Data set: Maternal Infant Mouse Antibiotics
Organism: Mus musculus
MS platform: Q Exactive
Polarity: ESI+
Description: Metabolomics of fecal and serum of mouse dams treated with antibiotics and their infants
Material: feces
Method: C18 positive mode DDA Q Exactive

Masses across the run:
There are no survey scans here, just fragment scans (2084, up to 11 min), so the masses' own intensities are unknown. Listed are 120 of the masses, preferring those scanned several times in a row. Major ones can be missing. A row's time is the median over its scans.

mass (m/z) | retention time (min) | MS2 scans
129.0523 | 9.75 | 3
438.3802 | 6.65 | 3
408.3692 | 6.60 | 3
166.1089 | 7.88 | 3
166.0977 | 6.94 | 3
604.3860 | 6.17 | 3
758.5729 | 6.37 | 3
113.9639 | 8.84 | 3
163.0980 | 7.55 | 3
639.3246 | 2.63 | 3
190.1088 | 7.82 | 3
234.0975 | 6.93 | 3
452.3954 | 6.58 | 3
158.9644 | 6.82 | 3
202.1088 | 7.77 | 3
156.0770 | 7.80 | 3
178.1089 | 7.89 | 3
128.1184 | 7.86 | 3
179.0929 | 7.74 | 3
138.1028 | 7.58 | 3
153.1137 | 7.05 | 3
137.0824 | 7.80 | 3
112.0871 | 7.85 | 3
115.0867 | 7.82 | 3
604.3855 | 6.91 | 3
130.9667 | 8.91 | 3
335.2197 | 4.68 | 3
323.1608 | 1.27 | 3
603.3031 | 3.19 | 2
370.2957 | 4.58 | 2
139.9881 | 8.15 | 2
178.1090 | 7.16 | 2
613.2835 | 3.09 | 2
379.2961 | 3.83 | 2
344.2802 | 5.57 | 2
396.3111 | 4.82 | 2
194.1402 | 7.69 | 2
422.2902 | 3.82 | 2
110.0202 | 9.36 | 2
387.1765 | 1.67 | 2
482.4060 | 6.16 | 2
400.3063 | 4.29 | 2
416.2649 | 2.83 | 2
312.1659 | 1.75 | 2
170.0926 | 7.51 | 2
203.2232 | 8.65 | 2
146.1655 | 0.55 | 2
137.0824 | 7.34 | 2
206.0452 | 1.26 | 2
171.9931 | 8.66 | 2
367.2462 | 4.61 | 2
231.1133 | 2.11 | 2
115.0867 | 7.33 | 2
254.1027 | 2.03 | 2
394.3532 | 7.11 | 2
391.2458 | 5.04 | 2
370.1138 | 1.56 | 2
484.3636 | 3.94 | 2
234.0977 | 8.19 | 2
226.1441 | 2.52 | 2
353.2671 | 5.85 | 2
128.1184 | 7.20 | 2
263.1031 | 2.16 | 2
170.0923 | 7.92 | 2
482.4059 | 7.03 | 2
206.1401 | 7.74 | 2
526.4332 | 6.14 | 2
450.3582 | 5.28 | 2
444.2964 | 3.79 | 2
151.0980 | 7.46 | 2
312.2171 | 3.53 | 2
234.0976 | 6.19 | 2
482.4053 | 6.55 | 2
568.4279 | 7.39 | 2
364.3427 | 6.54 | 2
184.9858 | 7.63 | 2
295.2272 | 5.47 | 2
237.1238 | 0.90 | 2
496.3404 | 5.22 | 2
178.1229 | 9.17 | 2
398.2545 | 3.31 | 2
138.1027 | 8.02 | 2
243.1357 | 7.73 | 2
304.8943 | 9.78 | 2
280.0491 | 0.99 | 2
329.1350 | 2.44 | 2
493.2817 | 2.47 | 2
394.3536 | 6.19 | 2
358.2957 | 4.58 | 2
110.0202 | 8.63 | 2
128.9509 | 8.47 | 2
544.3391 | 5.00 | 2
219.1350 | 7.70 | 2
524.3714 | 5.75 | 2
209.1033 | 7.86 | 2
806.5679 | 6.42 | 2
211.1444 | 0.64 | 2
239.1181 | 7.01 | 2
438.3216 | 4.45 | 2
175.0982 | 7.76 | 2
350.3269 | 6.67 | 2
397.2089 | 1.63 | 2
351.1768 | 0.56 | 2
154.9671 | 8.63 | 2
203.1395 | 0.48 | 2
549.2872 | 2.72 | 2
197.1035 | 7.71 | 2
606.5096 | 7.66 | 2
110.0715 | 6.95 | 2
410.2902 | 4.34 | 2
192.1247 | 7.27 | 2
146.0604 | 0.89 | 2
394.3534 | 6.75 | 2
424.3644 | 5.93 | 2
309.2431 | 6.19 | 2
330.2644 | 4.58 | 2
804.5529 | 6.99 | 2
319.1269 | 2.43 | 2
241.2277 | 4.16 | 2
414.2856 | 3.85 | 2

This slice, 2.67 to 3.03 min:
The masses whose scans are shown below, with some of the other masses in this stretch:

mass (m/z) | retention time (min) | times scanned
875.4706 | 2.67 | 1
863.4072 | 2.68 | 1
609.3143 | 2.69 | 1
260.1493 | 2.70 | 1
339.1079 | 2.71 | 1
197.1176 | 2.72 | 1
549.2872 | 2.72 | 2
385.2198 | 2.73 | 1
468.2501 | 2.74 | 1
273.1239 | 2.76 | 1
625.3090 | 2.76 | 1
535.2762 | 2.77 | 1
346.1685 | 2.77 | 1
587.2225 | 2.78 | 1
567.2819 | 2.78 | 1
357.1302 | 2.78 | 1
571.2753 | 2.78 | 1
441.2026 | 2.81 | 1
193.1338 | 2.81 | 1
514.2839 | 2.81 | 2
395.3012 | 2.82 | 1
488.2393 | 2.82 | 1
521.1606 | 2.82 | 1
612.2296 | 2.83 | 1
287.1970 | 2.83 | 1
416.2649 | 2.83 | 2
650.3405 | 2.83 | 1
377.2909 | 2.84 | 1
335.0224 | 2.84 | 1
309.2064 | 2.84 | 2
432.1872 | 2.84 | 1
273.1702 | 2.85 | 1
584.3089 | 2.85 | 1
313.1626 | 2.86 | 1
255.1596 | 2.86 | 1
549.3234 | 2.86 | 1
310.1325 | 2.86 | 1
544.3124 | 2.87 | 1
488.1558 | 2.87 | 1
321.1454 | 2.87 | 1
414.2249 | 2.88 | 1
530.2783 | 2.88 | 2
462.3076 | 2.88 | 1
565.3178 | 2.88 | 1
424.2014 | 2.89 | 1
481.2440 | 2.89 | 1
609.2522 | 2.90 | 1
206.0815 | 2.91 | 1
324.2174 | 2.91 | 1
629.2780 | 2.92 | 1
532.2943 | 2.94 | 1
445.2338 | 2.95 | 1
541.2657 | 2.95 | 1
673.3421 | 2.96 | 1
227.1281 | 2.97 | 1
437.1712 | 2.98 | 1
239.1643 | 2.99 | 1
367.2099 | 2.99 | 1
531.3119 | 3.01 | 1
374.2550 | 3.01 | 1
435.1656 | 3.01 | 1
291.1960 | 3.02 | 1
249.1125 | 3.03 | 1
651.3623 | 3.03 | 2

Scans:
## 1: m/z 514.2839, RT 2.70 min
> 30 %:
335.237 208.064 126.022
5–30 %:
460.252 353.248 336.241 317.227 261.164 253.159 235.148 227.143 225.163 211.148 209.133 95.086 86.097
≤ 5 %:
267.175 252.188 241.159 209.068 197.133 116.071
Composition C26H44NO7S+; not identified further. (p = 1.00) Class: Steroids and steroid derivatives.

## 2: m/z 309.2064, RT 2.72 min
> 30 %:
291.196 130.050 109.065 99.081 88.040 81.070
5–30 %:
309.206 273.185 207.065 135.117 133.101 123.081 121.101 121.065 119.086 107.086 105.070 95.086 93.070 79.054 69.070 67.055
Composition C18H29O4+; not identified further. (p = 1.00)

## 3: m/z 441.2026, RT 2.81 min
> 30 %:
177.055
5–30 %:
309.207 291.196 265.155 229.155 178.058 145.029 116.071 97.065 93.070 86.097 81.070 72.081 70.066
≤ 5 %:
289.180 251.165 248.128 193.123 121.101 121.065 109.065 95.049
Likely Diferuloyl putrescine, COc1cc(C=CC(=O)NCCCCNC(=O)C=Cc2ccc(O)c(OC)c2)ccc1O (C24H28N2O6, [M+H]+). (p = 0.79).
Possible structures for C24H28N2O6 [M+H]+ (probability):
Diferuloyl putrescine, COc1cc(C=CC(=O)NCCCCNC(=O)C=Cc2ccc(O)c(OC)c2)ccc1O: 0.79
COc1cc(C=CC(=O)N(CCCCN)C(=O)C=Cc2ccc(O)c(OC)c2)ccc1O: 0.05
COc1cc(C=CC(=O)NCCCCNC(=O)C=Cc2cccc(O)c2OC)ccc1O: 0.04
none of these: 0.12

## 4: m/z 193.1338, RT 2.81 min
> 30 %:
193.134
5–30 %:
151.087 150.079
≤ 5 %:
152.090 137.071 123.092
Ion C11H17N2O+, likely [M+H]+ of C11H16N2O; structure open. (p = 0.95).
Possible structures for C11H16N2O [M+H]+ (probability):
Le-pyrrolopyrazine B, CC(C)Cc1ncc2n(c1=O)CCC2: 0.50
none of these: 0.50

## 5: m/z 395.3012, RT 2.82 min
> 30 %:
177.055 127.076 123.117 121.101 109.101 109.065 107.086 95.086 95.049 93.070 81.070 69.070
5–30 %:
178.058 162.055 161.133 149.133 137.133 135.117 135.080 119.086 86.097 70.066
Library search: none. Formula: undetermined. Small ions: 109.101 C8H13+, 109.065 C7H9O+, 95.086 C7H11+, 95.049 C6H7O+, 81.070 C6H9+.

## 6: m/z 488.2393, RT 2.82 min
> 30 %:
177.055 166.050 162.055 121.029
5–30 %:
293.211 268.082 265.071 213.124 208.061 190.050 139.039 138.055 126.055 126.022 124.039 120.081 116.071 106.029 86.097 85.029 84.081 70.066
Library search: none. Tentative formulas, best first: C25H34N3O7+ 0.31. Small ions: 139.039 C7H7O3+, 138.055 C7H8NO2+, 120.081 C8H10N+, 86.097 C5H12N+, 70.066 C4H8N+. Commonly read as 120.081 (phenylalanine immonium), 86.097 (leucine or isoleucine immonium), 70.066 (proline immonium), though other structures fit.

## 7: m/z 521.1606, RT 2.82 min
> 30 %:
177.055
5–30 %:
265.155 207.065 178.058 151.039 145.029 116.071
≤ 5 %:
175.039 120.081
Ion C24H29N2O9S+, likely [M+H]+ of C24H28N2O9S; structure open. (p = 0.84). Class: Cinnamic acids and derivatives. A better scan would help confirm this.
Possible structures for C24H28N2O9S [M+H]+ (probability):
COc1cc(C=CC(=O)NCCCCNC(=O)C=Cc2ccc(OS(=O)(=O)O)c(OC)c2)ccc1O (in silico): 0.12
none of these: 0.88

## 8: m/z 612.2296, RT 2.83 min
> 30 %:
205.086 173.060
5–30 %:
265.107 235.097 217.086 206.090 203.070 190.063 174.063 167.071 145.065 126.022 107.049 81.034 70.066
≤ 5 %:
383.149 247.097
Ion C28H38NO14+, likely [M+NH4]+ of C28H34O14; structure open. (p = 0.98). Class: Lignan glycosides.
Possible structures for C28H34O14 [M+NH4]+ (probability):
COc1cc(C2OCC3C(c4cc(OC)c(OC5OC(C(=O)O)C(O)C(O)C5O)c(OC)c4)OCC23)cc(OC)c1O (in silico): 0.10
none of these: 0.90

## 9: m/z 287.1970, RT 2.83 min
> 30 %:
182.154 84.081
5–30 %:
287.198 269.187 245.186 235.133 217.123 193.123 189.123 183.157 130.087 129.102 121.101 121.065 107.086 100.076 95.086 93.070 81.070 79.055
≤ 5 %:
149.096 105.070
Composition C14H27N2O4+; not identified further. (p = 1.00)

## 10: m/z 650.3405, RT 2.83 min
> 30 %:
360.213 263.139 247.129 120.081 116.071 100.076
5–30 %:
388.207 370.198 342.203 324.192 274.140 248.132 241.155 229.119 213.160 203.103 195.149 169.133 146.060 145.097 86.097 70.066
Ion C31H48N5O10+, likely [M+H]+ of C31H47N5O10; structure open. (p = 0.73)

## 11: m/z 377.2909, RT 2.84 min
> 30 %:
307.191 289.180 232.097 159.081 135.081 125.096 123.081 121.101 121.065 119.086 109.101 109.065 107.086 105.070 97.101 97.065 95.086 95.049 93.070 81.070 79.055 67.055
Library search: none. Formula: undetermined. Small ions: 109.065 C7H9O+, 95.086 C7H11+, 95.049 C6H7O+, 93.070 C7H9+, 81.070 C6H9+.

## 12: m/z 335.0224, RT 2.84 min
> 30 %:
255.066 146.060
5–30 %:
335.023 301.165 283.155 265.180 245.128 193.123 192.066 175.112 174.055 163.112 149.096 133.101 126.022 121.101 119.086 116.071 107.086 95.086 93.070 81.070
Tentative composition C15H11O7S+. Some main peaks are unassigned, so the spectrum may be mixed.

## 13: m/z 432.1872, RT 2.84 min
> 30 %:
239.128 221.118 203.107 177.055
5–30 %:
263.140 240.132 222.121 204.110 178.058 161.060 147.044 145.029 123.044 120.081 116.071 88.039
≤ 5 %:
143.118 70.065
Composition C19H30NO10+; not identified further. (p = 0.97)

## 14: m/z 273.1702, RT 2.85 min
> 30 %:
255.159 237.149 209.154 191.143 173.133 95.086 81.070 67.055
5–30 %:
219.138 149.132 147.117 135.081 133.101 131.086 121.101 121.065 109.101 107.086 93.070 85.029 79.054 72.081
Ion C14H25O5+, likely [M+H]+ of C14H24O5; structure open. (p = 0.96)

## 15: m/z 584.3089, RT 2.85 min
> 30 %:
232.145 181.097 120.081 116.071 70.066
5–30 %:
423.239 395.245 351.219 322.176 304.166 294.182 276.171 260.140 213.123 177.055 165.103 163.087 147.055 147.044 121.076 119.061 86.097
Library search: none. Tentative formulas, best first: C30H42N5O7+ 0.27. Small ions: 120.081 C8H10N+, 119.061 C7H7N2+, 116.071 C5H10NO2+, 86.097 C5H12N+, 70.066 C4H8N+. Commonly read as 120.081 (phenylalanine immonium), 70.066 (proline immonium), though other structures fit.

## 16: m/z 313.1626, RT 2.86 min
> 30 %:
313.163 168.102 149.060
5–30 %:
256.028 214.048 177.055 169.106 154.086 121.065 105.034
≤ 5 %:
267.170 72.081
Tentative composition C14H26NaO6+. Another ion of the same compound would help confirm this.

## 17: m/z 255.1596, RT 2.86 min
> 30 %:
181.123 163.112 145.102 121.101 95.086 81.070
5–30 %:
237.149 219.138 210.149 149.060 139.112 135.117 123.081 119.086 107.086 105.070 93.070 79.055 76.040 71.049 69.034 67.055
Elutes with scan 14, and the two masses fit one molecule, C14H24O5, as [M+H]+ there and [M+H-H2O]+ here. The ion is then C14H23O4+.

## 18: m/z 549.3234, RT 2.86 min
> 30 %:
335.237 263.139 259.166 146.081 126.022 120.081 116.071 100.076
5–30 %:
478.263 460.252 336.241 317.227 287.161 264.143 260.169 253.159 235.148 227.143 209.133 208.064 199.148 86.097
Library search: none. Formula: undetermined. Small ions: 146.081 C6H12NO3+, 120.081 C8H10N+, 116.071 C5H10NO2+, 100.076 C5H10NO+, 86.097 C5H12N+. Commonly read as 120.081 (phenylalanine immonium), 86.097 (leucine or isoleucine immonium), though other structures fit.

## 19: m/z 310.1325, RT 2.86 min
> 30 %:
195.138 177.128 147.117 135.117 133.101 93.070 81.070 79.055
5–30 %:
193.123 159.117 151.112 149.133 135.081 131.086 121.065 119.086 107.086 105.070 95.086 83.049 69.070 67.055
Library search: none. Tentative formulas, best first: C15H21ClN3O2+ 0.21. Small ions: 147.117 C11H15+, 135.117 C10H15+, 133.101 C10H13+, 93.070 C7H9+, 79.055 C6H7+.

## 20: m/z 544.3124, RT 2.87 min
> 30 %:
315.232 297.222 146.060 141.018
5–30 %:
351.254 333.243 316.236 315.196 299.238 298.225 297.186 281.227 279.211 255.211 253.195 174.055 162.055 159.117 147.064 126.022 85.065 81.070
Composition C27H46NO10+; not identified further. (p = 0.94) Class: Steroids and steroid derivatives.

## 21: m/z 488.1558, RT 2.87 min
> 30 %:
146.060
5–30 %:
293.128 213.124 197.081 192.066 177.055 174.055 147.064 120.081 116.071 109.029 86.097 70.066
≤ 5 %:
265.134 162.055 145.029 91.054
Ion C24H26NO10+, likely [M+H]+ of C24H25NO10; structure open. (p = 0.87)

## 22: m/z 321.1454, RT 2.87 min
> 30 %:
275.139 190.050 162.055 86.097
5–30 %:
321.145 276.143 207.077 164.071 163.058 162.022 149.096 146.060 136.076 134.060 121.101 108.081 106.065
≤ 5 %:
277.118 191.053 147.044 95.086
Ion C16H21N2O5+, likely [M+H]+ of C16H20N2O5; structure open. (p = 0.94) Class: Carboxylic acids and derivatives.

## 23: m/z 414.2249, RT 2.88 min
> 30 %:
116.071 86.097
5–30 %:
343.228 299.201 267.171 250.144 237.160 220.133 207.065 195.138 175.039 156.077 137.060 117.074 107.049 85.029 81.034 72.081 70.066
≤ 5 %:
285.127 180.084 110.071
Tentative composition C19H32N3O7+. A better scan would help confirm this. (p = 0.73)

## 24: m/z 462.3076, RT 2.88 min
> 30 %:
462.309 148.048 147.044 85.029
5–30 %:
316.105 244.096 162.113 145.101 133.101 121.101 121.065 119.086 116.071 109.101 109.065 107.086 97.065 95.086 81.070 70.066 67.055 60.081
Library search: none. Formula: undetermined. Small ions: 109.101 C8H13+, 95.086 C7H11+, 85.029 C4H5O2+, 70.066 C4H8N+, 60.081 C3H10N+. Commonly read as 85.029 (the acylcarnitine marker), 70.066 (proline immonium), though other structures fit.

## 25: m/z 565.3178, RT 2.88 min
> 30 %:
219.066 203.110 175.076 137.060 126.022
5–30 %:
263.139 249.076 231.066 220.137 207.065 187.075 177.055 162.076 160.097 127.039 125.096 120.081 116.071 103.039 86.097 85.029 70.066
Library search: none. Formula: undetermined. Small ions: 137.060 C8H9O2+, 125.096 C8H13O+, 120.081 C8H10N+, 116.071 C5H10NO2+, 103.039 C4H7O3+. Commonly read as 120.081 (phenylalanine immonium), though other structures fit.

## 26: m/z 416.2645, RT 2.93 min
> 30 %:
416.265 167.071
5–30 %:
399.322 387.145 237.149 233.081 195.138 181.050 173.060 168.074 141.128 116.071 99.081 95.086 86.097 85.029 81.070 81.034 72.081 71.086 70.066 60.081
Tentative composition C21H38NO7+. A better scan would help confirm this. (p = 0.72)

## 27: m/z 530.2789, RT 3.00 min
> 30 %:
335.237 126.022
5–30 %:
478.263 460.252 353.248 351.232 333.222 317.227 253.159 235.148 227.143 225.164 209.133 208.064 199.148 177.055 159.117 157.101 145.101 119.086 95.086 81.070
Tentative composition C26H44NO8S+. (p = 0.63) Class: Steroids and steroid derivatives.

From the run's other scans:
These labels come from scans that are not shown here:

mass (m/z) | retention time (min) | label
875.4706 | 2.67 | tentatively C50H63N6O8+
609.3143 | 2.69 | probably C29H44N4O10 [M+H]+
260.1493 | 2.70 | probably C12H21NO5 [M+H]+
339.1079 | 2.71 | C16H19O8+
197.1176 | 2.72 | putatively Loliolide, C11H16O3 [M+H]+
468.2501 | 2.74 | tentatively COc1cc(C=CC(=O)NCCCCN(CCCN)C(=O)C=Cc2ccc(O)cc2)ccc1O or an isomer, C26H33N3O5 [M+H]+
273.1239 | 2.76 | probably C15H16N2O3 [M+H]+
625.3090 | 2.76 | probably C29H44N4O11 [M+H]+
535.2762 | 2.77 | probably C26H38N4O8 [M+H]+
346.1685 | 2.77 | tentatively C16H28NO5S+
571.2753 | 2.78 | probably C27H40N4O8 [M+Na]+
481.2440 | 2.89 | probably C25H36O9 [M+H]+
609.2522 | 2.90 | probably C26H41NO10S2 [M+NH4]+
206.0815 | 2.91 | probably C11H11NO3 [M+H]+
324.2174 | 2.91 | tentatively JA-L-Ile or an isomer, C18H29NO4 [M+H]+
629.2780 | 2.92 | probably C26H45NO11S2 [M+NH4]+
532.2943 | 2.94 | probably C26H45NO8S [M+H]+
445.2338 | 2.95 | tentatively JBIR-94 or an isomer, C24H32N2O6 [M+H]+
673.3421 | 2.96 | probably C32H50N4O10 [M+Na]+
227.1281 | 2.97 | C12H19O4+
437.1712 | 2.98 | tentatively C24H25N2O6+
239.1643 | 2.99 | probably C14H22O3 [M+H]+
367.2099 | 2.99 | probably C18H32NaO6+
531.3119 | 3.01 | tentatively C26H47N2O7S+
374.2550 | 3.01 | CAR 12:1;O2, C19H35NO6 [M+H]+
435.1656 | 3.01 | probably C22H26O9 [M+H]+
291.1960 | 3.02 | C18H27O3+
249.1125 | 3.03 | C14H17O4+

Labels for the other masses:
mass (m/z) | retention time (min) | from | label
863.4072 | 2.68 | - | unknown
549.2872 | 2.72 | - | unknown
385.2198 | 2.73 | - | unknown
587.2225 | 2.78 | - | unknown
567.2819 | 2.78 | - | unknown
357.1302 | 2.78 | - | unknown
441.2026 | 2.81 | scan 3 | likely Diferuloyl putrescine, C24H28N2O6 [M+H]+
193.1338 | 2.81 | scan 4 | probably C11H16N2O [M+H]+
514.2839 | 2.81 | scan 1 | C26H44NO7S+
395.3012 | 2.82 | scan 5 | unknown
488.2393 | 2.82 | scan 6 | unknown
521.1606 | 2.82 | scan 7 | probably C24H28N2O9S [M+H]+
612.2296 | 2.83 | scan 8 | probably C28H34O14 [M+NH4]+
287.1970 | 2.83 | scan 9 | C14H27N2O4+
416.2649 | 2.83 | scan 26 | tentatively C21H38NO7+
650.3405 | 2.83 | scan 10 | probably C31H47N5O10 [M+H]+
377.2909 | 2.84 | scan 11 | unknown
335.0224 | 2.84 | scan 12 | tentatively C15H11O7S+ (the spectrum may be mixed)
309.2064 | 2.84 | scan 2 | C18H29O4+
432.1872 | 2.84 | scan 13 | C19H30NO10+
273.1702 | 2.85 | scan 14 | probably C14H24O5 [M+H]+
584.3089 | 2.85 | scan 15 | unknown
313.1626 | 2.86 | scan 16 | tentatively C14H26NaO6+
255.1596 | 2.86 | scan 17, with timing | probably [M+H-H2O]+ of the molecule that gives 273.1702 (C14H24O5)
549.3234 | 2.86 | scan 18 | unknown
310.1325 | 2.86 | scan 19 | unknown
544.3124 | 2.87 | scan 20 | C27H46NO10+
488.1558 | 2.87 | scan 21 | probably C24H25NO10 [M+H]+
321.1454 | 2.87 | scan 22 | probably C16H20N2O5 [M+H]+
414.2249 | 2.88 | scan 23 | tentatively C19H32N3O7+
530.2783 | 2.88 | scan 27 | tentatively C26H44NO8S+
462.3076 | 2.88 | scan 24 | unknown
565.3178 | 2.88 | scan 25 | unknown
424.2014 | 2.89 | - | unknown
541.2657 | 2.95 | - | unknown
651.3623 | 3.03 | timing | probably [M+H]+ of the molecule that gives 673.3421 (C32H50N4O10)

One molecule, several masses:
- At 2.85 min, 2 masses probably come from one molecule, C14H24O5: 273.1702 [M+H]+ and 255.1596 [M+H-H2O]+.
- At 2.96 min, 2 masses probably come from one molecule, C32H50N4O10: 673.3421 [M+Na]+ and 651.3623 [M+H]+.